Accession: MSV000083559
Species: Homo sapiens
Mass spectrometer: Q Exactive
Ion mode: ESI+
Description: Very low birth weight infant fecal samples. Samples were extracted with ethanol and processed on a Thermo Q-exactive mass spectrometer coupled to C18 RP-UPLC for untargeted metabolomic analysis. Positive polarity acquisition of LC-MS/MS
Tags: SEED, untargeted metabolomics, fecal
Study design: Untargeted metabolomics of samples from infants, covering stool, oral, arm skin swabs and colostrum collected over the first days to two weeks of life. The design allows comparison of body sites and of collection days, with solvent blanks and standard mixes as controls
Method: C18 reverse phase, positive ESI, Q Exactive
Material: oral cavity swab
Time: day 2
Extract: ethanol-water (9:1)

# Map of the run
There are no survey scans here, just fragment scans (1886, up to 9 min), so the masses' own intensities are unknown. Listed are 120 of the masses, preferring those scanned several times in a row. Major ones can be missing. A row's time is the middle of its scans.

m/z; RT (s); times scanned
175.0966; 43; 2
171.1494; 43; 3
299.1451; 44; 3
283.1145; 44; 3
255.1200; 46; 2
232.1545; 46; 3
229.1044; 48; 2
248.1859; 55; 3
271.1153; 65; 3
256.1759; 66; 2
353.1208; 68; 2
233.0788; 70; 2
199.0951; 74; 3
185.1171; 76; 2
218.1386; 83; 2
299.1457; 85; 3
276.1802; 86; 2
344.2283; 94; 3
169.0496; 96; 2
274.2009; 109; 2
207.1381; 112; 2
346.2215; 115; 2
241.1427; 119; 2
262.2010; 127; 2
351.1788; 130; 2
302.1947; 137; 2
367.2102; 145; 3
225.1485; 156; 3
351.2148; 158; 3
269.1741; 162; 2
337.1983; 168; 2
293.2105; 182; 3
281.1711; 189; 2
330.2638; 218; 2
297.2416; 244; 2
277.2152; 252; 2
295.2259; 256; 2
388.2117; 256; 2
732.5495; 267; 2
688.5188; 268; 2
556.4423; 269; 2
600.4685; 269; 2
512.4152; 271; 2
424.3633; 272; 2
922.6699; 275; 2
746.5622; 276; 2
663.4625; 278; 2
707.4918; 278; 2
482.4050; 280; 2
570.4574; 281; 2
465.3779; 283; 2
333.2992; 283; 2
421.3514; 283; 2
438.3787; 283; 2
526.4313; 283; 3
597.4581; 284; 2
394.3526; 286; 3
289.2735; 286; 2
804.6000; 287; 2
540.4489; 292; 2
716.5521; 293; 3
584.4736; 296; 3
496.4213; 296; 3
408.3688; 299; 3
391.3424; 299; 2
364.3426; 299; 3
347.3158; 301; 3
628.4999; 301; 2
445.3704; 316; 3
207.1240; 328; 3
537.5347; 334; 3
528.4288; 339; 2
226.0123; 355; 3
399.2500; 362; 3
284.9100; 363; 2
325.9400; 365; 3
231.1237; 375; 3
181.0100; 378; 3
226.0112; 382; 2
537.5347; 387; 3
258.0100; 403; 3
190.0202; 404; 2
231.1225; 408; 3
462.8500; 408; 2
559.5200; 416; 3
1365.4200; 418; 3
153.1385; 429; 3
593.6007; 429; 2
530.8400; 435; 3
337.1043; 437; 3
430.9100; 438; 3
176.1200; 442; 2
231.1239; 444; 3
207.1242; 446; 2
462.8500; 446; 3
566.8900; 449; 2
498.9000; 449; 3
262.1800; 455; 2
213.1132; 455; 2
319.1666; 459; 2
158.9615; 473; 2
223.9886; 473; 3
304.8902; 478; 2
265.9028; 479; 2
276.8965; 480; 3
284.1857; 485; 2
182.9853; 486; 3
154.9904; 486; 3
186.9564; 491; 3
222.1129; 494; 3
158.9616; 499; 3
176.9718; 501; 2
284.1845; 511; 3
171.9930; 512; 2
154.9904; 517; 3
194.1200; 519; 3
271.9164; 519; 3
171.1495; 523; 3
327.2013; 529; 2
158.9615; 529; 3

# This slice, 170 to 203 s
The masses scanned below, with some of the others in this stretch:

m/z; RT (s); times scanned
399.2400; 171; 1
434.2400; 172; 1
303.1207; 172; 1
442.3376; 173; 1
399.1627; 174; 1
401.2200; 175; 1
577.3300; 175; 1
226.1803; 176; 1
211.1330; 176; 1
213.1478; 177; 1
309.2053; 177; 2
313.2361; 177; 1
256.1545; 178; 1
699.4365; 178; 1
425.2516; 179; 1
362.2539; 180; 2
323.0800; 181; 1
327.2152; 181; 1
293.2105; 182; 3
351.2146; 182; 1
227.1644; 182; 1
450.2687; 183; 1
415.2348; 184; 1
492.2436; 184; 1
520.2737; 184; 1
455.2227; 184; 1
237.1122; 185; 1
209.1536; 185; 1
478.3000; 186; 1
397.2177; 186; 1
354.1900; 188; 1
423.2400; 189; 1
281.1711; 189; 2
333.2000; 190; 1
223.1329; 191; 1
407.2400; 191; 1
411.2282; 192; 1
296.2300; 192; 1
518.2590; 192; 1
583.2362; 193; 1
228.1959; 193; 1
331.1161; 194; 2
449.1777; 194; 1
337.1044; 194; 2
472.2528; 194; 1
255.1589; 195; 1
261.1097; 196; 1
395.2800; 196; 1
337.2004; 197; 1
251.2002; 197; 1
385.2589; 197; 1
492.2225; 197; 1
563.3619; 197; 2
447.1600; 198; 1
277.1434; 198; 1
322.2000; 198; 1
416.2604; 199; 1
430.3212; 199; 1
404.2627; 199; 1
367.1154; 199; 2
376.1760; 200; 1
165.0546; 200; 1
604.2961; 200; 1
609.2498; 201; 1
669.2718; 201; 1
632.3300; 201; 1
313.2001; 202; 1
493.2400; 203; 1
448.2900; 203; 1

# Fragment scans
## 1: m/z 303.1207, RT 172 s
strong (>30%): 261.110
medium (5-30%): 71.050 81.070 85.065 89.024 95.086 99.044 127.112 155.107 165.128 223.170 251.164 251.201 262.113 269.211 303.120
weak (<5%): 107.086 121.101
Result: Ion formula probably C15H20NaO5+.
Peaks:
71.050 C4H7O+
81.070 C6H9+
85.065 C5H9O+
89.024 C3H5O3+
95.086 C7H11+
99.044 C5H7O2+
107.086 C8H11+
121.101 C9H13+
127.112 C8H15O+
155.107 C9H15O2+
165.128 C11H17O+
261.110 C13H18NaO4+
303.120 C15H20NaO5+ precursor

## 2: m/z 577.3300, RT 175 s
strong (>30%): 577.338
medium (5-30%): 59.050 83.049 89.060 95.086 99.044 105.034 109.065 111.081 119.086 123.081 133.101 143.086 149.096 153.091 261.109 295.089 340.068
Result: Fragments with one fitting formula: 143.086 C11H11+, 133.101 C10H13+, 119.086 C9H11+, 95.086 C7H11+, 89.060 C4H9O2+, 59.050 C3H7O+. Often a marker: 89.060 (polyethylene glycol unit); isomers are possible. Formula candidates: C32H50O7P+, score 0.20.

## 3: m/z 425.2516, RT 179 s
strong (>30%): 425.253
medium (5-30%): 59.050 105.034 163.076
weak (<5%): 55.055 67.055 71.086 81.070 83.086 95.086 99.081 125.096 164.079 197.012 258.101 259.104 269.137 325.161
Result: Ion formula probably C21H38NaO7+. Another ion of the same compound would help confirm this.
Peaks:
55.055 C4H7+
59.050 C3H7O+
67.055 C5H7+
71.086 C5H11+
81.070 C6H9+
83.086 C6H11+
95.086 C7H11+
99.081 C6H11O+
105.034 C7H5O+
125.096 C8H13O+
163.076 C10H11O2+
325.161 C15H26NaO6+
425.253 C21H38NaO7+ precursor

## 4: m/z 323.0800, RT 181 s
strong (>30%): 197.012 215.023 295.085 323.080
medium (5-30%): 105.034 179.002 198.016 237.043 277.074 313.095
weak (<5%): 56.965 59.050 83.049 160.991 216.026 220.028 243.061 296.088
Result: Reads as metal adduct ion. This scan alone may not settle the call.

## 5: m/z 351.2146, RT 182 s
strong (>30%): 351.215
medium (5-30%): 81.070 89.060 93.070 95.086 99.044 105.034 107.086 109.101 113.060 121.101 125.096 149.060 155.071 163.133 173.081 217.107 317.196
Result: C18H32NaO5+; most likely C18H32O5 as [M+Na]+. No structure assigned.
Peaks:
81.070 C6H9+
93.070 C7H9+
95.086 C7H11+
99.044 C5H7O2+
105.034 C7H5O+
107.086 C8H11+
109.101 C8H13+
113.060 C6H9O2+
121.101 C9H13+
125.096 C8H13O+
149.060 C9H9O2+
155.071 C8H11O3+
163.133 C8H19O3+
173.081 C8H13O4+
217.107 C10H17O5+
351.215 C18H32NaO5+ precursor

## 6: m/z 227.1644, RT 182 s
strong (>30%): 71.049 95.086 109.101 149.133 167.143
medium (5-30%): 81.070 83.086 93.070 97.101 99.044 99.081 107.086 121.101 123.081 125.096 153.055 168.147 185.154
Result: C13H23O3+; most likely C13H22O3 as [M+H]+. No structure assigned.
Peaks:
71.049 C4H7O+
81.070 C6H9+
83.086 C6H11+
93.070 C7H9+
95.086 C7H11+
97.101 C7H13+
99.044 C5H7O2+
99.081 C6H11O+
107.086 C8H11+
109.101 C8H13+
121.101 C9H13+
123.081 C8H11O+
125.096 C8H13O+
149.133 C11H17+
167.143 C11H19O+
185.154 C11H21O2+

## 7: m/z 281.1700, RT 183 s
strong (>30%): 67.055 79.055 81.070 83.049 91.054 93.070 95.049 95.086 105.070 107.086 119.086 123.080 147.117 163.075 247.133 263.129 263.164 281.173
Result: Ion formula probably C14H26NaO4+. This scan alone may not settle the call.
Peaks:
67.055 C5H7+
79.055 C6H7+
81.070 C6H9+
83.049 C5H7O+
91.054 C7H7+
93.070 C7H9+
95.049 C6H7O+
95.086 C7H11+
105.070 C8H9+
107.086 C8H11+
119.086 C9H11+
123.080 C8H11O+
147.117 C11H15+
263.164 C14H24NaO3+
281.173 C14H26NaO4+ precursor
Possible structures for C14H26O4 [M+Na]+ (probability):
Tetradecanedioic acid, O=C(O)CCCCCCCCCCCCC(=O)O: 0.12
other: 0.88

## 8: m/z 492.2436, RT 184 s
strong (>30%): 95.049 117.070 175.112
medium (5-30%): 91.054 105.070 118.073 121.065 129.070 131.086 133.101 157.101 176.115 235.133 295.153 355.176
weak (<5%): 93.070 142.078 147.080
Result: C22H38NO11+; most likely C22H34O11 as [M+NH4]+. No structure assigned.
Peaks:
91.054 C7H7+
93.070 C7H9+
95.049 C6H7O+
105.070 C8H9+
117.070 C9H9+
121.065 C8H9O+
129.070 C10H9+
131.086 C10H11+
133.101 C10H13+
147.080 C10H11O+
157.101 C12H13+
175.112 C12H15O+
235.133 C14H19O3+
295.153 C16H23O5+
355.176 C18H27O7+

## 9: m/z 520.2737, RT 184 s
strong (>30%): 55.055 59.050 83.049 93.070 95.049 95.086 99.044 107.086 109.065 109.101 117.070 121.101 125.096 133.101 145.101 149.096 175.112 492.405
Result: Fragments with one fitting formula: 145.101 C11H13+, 133.101 C10H13+, 121.101 C9H13+, 117.070 C9H9+, 109.101 C8H13+, 107.086 C8H11+, 95.086 C7H11+, 93.070 C7H9+, 59.050 C3H7O+, 55.055 C4H7+.

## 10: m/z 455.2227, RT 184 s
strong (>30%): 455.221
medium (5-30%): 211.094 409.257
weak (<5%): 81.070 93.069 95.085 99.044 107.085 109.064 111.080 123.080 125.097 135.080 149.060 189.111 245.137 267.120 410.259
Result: Fragments with one fitting formula: 107.085 C8H11+, 95.085 C7H11+, 93.069 C7H9+, 81.070 C6H9+.

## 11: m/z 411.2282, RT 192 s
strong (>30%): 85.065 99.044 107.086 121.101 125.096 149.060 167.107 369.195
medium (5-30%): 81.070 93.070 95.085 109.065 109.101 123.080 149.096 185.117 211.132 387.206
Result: Fragments with one fitting formula: 121.101 C9H13+, 109.101 C8H13+, 107.086 C8H11+, 95.085 C7H11+, 93.070 C7H9+, 81.070 C6H9+. Formula candidates: C24H31N2O4+, score 0.26.

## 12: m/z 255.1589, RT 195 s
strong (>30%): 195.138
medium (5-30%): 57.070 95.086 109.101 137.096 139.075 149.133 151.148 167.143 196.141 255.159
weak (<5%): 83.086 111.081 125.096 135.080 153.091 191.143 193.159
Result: C14H23O4+; most likely C14H22O4 as [M+H]+. No structure assigned.
Peaks:
57.070 C4H9+
95.086 C7H11+
109.101 C8H13+
125.096 C8H13O+
135.080 C9H11O+
137.096 C9H13O+
139.075 C8H11O2+
149.133 C11H17+
151.148 C11H19+
167.143 C11H19O+
195.138 C12H19O2+
255.159 C14H23O4+ precursor

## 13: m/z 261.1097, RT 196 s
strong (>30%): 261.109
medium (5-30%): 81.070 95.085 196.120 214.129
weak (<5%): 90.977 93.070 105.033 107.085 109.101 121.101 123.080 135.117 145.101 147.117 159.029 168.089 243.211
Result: Ion formula probably C13H18NaO4+. This scan alone may not settle the call.
Peaks:
81.070 C6H9+
93.070 C7H9+
95.085 C7H11+
105.033 C7H5O+
107.085 C8H11+
109.101 C8H13+
121.101 C9H13+
123.080 C8H11O+
135.117 C10H15+
145.101 C11H13+
147.117 C11H15+
261.109 C13H18NaO4+ precursor

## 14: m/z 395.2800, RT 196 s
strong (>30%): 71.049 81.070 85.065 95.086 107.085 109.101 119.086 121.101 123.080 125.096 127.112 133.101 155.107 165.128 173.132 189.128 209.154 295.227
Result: Ion formula C23H39O5+; adduct and structure open.
Peaks:
71.049 C4H7O+
81.070 C6H9+
85.065 C5H9O+
95.086 C7H11+
107.085 C8H11+
109.101 C8H13+
119.086 C9H11+
121.101 C9H13+
123.080 C8H11O+
125.096 C8H13O+
127.112 C8H15O+
133.101 C10H13+
155.107 C9H15O2+
165.128 C11H17O+
173.132 C13H17+
189.128 C13H17O+
209.154 C13H21O2+
295.227 C18H31O3+

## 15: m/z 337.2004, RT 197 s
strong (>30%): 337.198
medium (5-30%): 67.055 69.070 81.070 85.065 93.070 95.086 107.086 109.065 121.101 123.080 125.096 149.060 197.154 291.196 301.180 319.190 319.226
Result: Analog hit: FA 18:3;O2 | [M+H-H2O]+ | delta +43.9898 | +CO2. (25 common, 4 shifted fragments) Ion formula C19H29O5+. The link is tentative.
Peaks:
67.055 C5H7+
69.070 C5H9+
81.070 C6H9+
85.065 C5H9O+
93.070 C7H9+
95.086 C7H11+
107.086 C8H11+
109.065 C7H9O+
121.101 C9H13+
123.080 C8H11O+
125.096 C8H13O+
149.060 C9H9O2+
319.190 C19H27O4+
337.198 C19H29O5+ precursor

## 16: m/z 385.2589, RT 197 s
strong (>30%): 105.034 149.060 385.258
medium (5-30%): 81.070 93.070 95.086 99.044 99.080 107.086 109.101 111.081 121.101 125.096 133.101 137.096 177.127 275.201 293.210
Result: C21H37O6+; most likely C21H36O6 as [M+H]+. No structure assigned.
Peaks:
81.070 C6H9+
93.070 C7H9+
95.086 C7H11+
99.044 C5H7O2+
99.080 C6H11O+
105.034 C7H5O+
107.086 C8H11+
109.101 C8H13+
111.081 C7H11O+
121.101 C9H13+
125.096 C8H13O+
133.101 C10H13+
137.096 C9H13O+
149.060 C9H9O2+
177.127 C12H17O+
275.201 C18H27O2+
293.210 C18H29O3+
385.258 C21H37O6+ precursor

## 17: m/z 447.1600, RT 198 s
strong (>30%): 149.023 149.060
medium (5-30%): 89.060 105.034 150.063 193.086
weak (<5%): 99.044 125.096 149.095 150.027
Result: Fragments with one fitting formula: 89.060 C4H9O2+. Often a marker: 89.060 (polyethylene glycol unit); isomers are possible. Formula candidates: C18H27N2O11+, score 0.27.

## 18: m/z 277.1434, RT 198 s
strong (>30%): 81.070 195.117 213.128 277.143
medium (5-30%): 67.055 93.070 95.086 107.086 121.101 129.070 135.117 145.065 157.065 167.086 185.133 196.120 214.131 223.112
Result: Ion formula C16H21O4+; adduct and structure open.
Peaks:
67.055 C5H7+
81.070 C6H9+
93.070 C7H9+
95.086 C7H11+
107.086 C8H11+
121.101 C9H13+
129.070 C10H9+
135.117 C10H15+
145.065 C10H9O+
157.065 C11H9O+
167.086 C13H11+
185.133 C14H17+
195.117 C15H15+
213.128 C15H17O+
223.112 C16H15O+
277.143 C16H21O4+ precursor

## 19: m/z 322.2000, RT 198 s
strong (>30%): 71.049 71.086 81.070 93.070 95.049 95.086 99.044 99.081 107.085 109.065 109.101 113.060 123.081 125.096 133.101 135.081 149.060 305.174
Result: Ion formula probably C16H29NNaO4+. Another ion of the same compound would help confirm this.
Peaks:
71.049 C4H7O+
71.086 C5H11+
81.070 C6H9+
93.070 C7H9+
95.049 C6H7O+
95.086 C7H11+
99.044 C5H7O2+
99.081 C6H11O+
107.085 C8H11+
109.065 C7H9O+
109.101 C8H13+
113.060 C6H9O2+
123.081 C8H11O+
125.096 C8H13O+
133.101 C10H13+
135.081 C9H11O+
149.060 C9H9O2+
305.174 C16H26NaO4+

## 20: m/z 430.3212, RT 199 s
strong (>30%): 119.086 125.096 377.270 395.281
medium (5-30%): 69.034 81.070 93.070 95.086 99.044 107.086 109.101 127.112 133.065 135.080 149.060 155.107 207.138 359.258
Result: Fragments with one fitting formula: 119.086 C9H11+, 109.101 C8H13+, 107.086 C8H11+, 95.086 C7H11+, 93.070 C7H9+, 81.070 C6H9+.

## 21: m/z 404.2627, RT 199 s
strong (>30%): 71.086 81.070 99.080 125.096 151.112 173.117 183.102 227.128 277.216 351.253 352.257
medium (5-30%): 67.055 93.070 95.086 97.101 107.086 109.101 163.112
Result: Ion formula probably C20H38NO7+. Another ion of the same compound would help confirm this.
Peaks:
67.055 C5H7+
71.086 C5H11+
81.070 C6H9+
93.070 C7H9+
95.086 C7H11+
97.101 C7H13+
99.080 C6H11O+
107.086 C8H11+
109.101 C8H13+
125.096 C8H13O+
151.112 C10H15O+
163.112 C11H15O+
173.117 C9H17O3+
183.102 C10H15O3+
227.128 C12H19O4+
277.216 C18H29O2+

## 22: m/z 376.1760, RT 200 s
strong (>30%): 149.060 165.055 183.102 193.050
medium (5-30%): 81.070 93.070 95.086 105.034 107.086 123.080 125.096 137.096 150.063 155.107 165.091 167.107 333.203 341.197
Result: Ion formula probably C20H26NO6+. This scan alone may not settle the call.
Peaks:
81.070 C6H9+
93.070 C7H9+
95.086 C7H11+
105.034 C7H5O+
107.086 C8H11+
123.080 C8H11O+
125.096 C8H13O+
137.096 C9H13O+
149.060 C9H9O2+
155.107 C9H15O2+
165.055 C9H9O3+
165.091 C10H13O2+
167.107 C10H15O2+
183.102 C10H15O3+
193.050 C10H9O4+

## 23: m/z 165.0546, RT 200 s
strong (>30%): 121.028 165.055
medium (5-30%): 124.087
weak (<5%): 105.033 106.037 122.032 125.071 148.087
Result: Ion formula probably C9H9O3+.
Peaks:
105.033 C7H5O+
121.028 C7H5O2+
165.055 C9H9O3+ precursor

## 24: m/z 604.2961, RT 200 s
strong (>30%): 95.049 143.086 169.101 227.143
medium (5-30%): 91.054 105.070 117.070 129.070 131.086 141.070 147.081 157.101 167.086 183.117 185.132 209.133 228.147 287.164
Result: C28H46NO13+; most likely C28H42O13 as [M+NH4]+. No structure assigned.
Peaks:
91.054 C7H7+
95.049 C6H7O+
105.070 C8H9+
117.070 C9H9+
129.070 C10H9+
131.086 C10H11+
141.070 C11H9+
143.086 C11H11+
147.081 C10H11O+
157.101 C12H13+
167.086 C13H11+
169.101 C13H13+
183.117 C14H15+
185.132 C14H17+
209.133 C16H17+
227.143 C16H19O+
287.164 C18H23O3+

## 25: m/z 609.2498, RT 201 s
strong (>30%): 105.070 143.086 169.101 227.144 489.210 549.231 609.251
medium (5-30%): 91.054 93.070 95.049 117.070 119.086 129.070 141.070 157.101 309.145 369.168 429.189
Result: Comes out with scan 24, and the two masses fit one molecule, C28H42O13, as [M+NH4]+ there and [M+Na]+ here. So this ion is probably C28H42NaO13+.
Peaks:
91.054 C7H7+
93.070 C7H9+
95.049 C6H7O+
105.070 C8H9+
117.070 C9H9+
119.086 C9H11+
129.070 C10H9+
141.070 C11H9+
143.086 C11H11+
157.101 C12H13+
169.101 C13H13+
227.144 C16H19O+
309.145 C18H22NaO3+
369.168 C20H26NaO5+
429.189 C22H30NaO7+
549.231 C26H38NaO11+
609.251 C28H42NaO13+ precursor

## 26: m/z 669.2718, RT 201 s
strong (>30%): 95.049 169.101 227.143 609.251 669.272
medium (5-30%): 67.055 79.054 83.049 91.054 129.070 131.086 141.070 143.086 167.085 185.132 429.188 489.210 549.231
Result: C30H46NaO15+; most likely C30H46O15 as [M+Na]+. No structure assigned. Another ion of the same compound would help confirm this.
Peaks:
67.055 C5H7+
79.054 C6H7+
83.049 C5H7O+
91.054 C7H7+
95.049 C6H7O+
129.070 C10H9+
131.086 C10H11+
141.070 C11H9+
143.086 C11H11+
167.085 C13H11+
169.101 C13H13+
185.132 C14H17+
227.143 C16H19O+
429.188 C22H30NaO7+
489.210 C24H34NaO9+
609.251 C28H42NaO13+
669.272 C30H46NaO15+ precursor

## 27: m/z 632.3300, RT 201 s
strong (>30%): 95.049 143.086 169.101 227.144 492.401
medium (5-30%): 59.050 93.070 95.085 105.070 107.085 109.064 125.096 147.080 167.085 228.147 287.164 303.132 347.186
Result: C30H50NO13+; most likely C30H46O13 as [M+NH4]+. No structure assigned.
Peaks:
59.050 C3H7O+
93.070 C7H9+
95.049 C6H7O+
95.085 C7H11+
105.070 C8H9+
107.085 C8H11+
109.064 C7H9O+
125.096 C8H13O+
143.086 C11H11+
147.080 C10H11O+
167.085 C13H11+
169.101 C13H13+
227.144 C16H19O+
287.164 C18H23O3+
303.132 C13H21NO7+•
347.186 C20H27O5+

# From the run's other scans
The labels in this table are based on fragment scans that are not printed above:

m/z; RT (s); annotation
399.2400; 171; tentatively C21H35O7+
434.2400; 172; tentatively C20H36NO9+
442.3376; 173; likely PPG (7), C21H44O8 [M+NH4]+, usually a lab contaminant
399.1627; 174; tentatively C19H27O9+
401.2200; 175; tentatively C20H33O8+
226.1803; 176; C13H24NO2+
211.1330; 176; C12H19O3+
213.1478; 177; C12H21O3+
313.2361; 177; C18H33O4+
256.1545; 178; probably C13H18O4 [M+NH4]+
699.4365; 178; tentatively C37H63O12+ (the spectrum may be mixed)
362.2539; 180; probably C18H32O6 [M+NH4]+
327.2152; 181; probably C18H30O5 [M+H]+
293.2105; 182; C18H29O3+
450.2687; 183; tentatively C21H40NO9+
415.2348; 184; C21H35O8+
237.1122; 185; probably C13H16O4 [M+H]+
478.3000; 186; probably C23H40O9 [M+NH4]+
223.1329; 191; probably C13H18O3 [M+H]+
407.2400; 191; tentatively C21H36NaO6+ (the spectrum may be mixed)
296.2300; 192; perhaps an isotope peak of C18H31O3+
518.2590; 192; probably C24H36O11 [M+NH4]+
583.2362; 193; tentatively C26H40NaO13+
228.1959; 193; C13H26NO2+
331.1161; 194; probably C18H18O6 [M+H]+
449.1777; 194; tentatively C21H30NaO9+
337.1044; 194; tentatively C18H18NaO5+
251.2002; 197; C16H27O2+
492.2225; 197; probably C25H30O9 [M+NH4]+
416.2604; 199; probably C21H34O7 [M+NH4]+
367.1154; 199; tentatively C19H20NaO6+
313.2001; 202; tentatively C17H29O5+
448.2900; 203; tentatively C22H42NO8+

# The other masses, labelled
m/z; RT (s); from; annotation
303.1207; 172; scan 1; tentatively C15H20NaO5+
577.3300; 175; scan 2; not assigned
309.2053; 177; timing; probably [M+H-H2O]+ of the molecule that gives 327.2152 (C18H30O5)
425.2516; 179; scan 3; tentatively C21H38NaO7+
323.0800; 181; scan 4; probably a metal adduct ion
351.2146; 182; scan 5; probably C18H32O5 [M+Na]+
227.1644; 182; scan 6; probably C13H22O3 [M+H]+
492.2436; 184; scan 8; probably C22H34O11 [M+NH4]+
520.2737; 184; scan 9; not assigned
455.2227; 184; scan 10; not assigned
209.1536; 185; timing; probably [M+H-H2O]+ of the molecule that gives 227.1644 (C13H22O3)
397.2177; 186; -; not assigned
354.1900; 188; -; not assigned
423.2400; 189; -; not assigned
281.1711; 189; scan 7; tentatively C14H26NaO4+
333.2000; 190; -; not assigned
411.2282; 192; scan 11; not assigned
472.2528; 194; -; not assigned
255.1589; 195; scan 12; probably C14H22O4 [M+H]+
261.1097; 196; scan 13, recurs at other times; tentatively C13H18NaO4+ (perhaps background, or a peak's tail)
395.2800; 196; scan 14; C23H39O5+
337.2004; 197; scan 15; C19H29O5+
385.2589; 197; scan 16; probably C21H36O6 [M+H]+
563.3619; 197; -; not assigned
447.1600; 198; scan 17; not assigned
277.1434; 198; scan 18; C16H21O4+
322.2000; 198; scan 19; tentatively C16H29NNaO4+
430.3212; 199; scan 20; not assigned
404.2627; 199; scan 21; tentatively C20H38NO7+
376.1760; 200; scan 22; tentatively C20H26NO6+
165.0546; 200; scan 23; tentatively C9H9O3+
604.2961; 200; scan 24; probably C28H42O13 [M+NH4]+
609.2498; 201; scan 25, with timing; probably [M+Na]+ of the molecule that gives 604.2961 (C28H42O13)
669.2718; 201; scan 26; probably C30H46O15 [M+Na]+
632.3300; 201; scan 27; probably C30H46O13 [M+NH4]+
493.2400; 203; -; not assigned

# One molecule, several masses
- At 181 s, 2 masses probably come from one molecule, C18H30O5: 327.2152 [M+H]+ and 309.2053 [M+H-H2O]+.
- At 182 s, 2 masses probably come from one molecule, C13H22O3: 227.1644 [M+H]+ and 209.1536 [M+H-H2O]+.
- At 200 s, 2 masses probably come from one molecule, C28H42O13: 604.2961 [M+NH4]+ and 609.2498 [M+Na]+.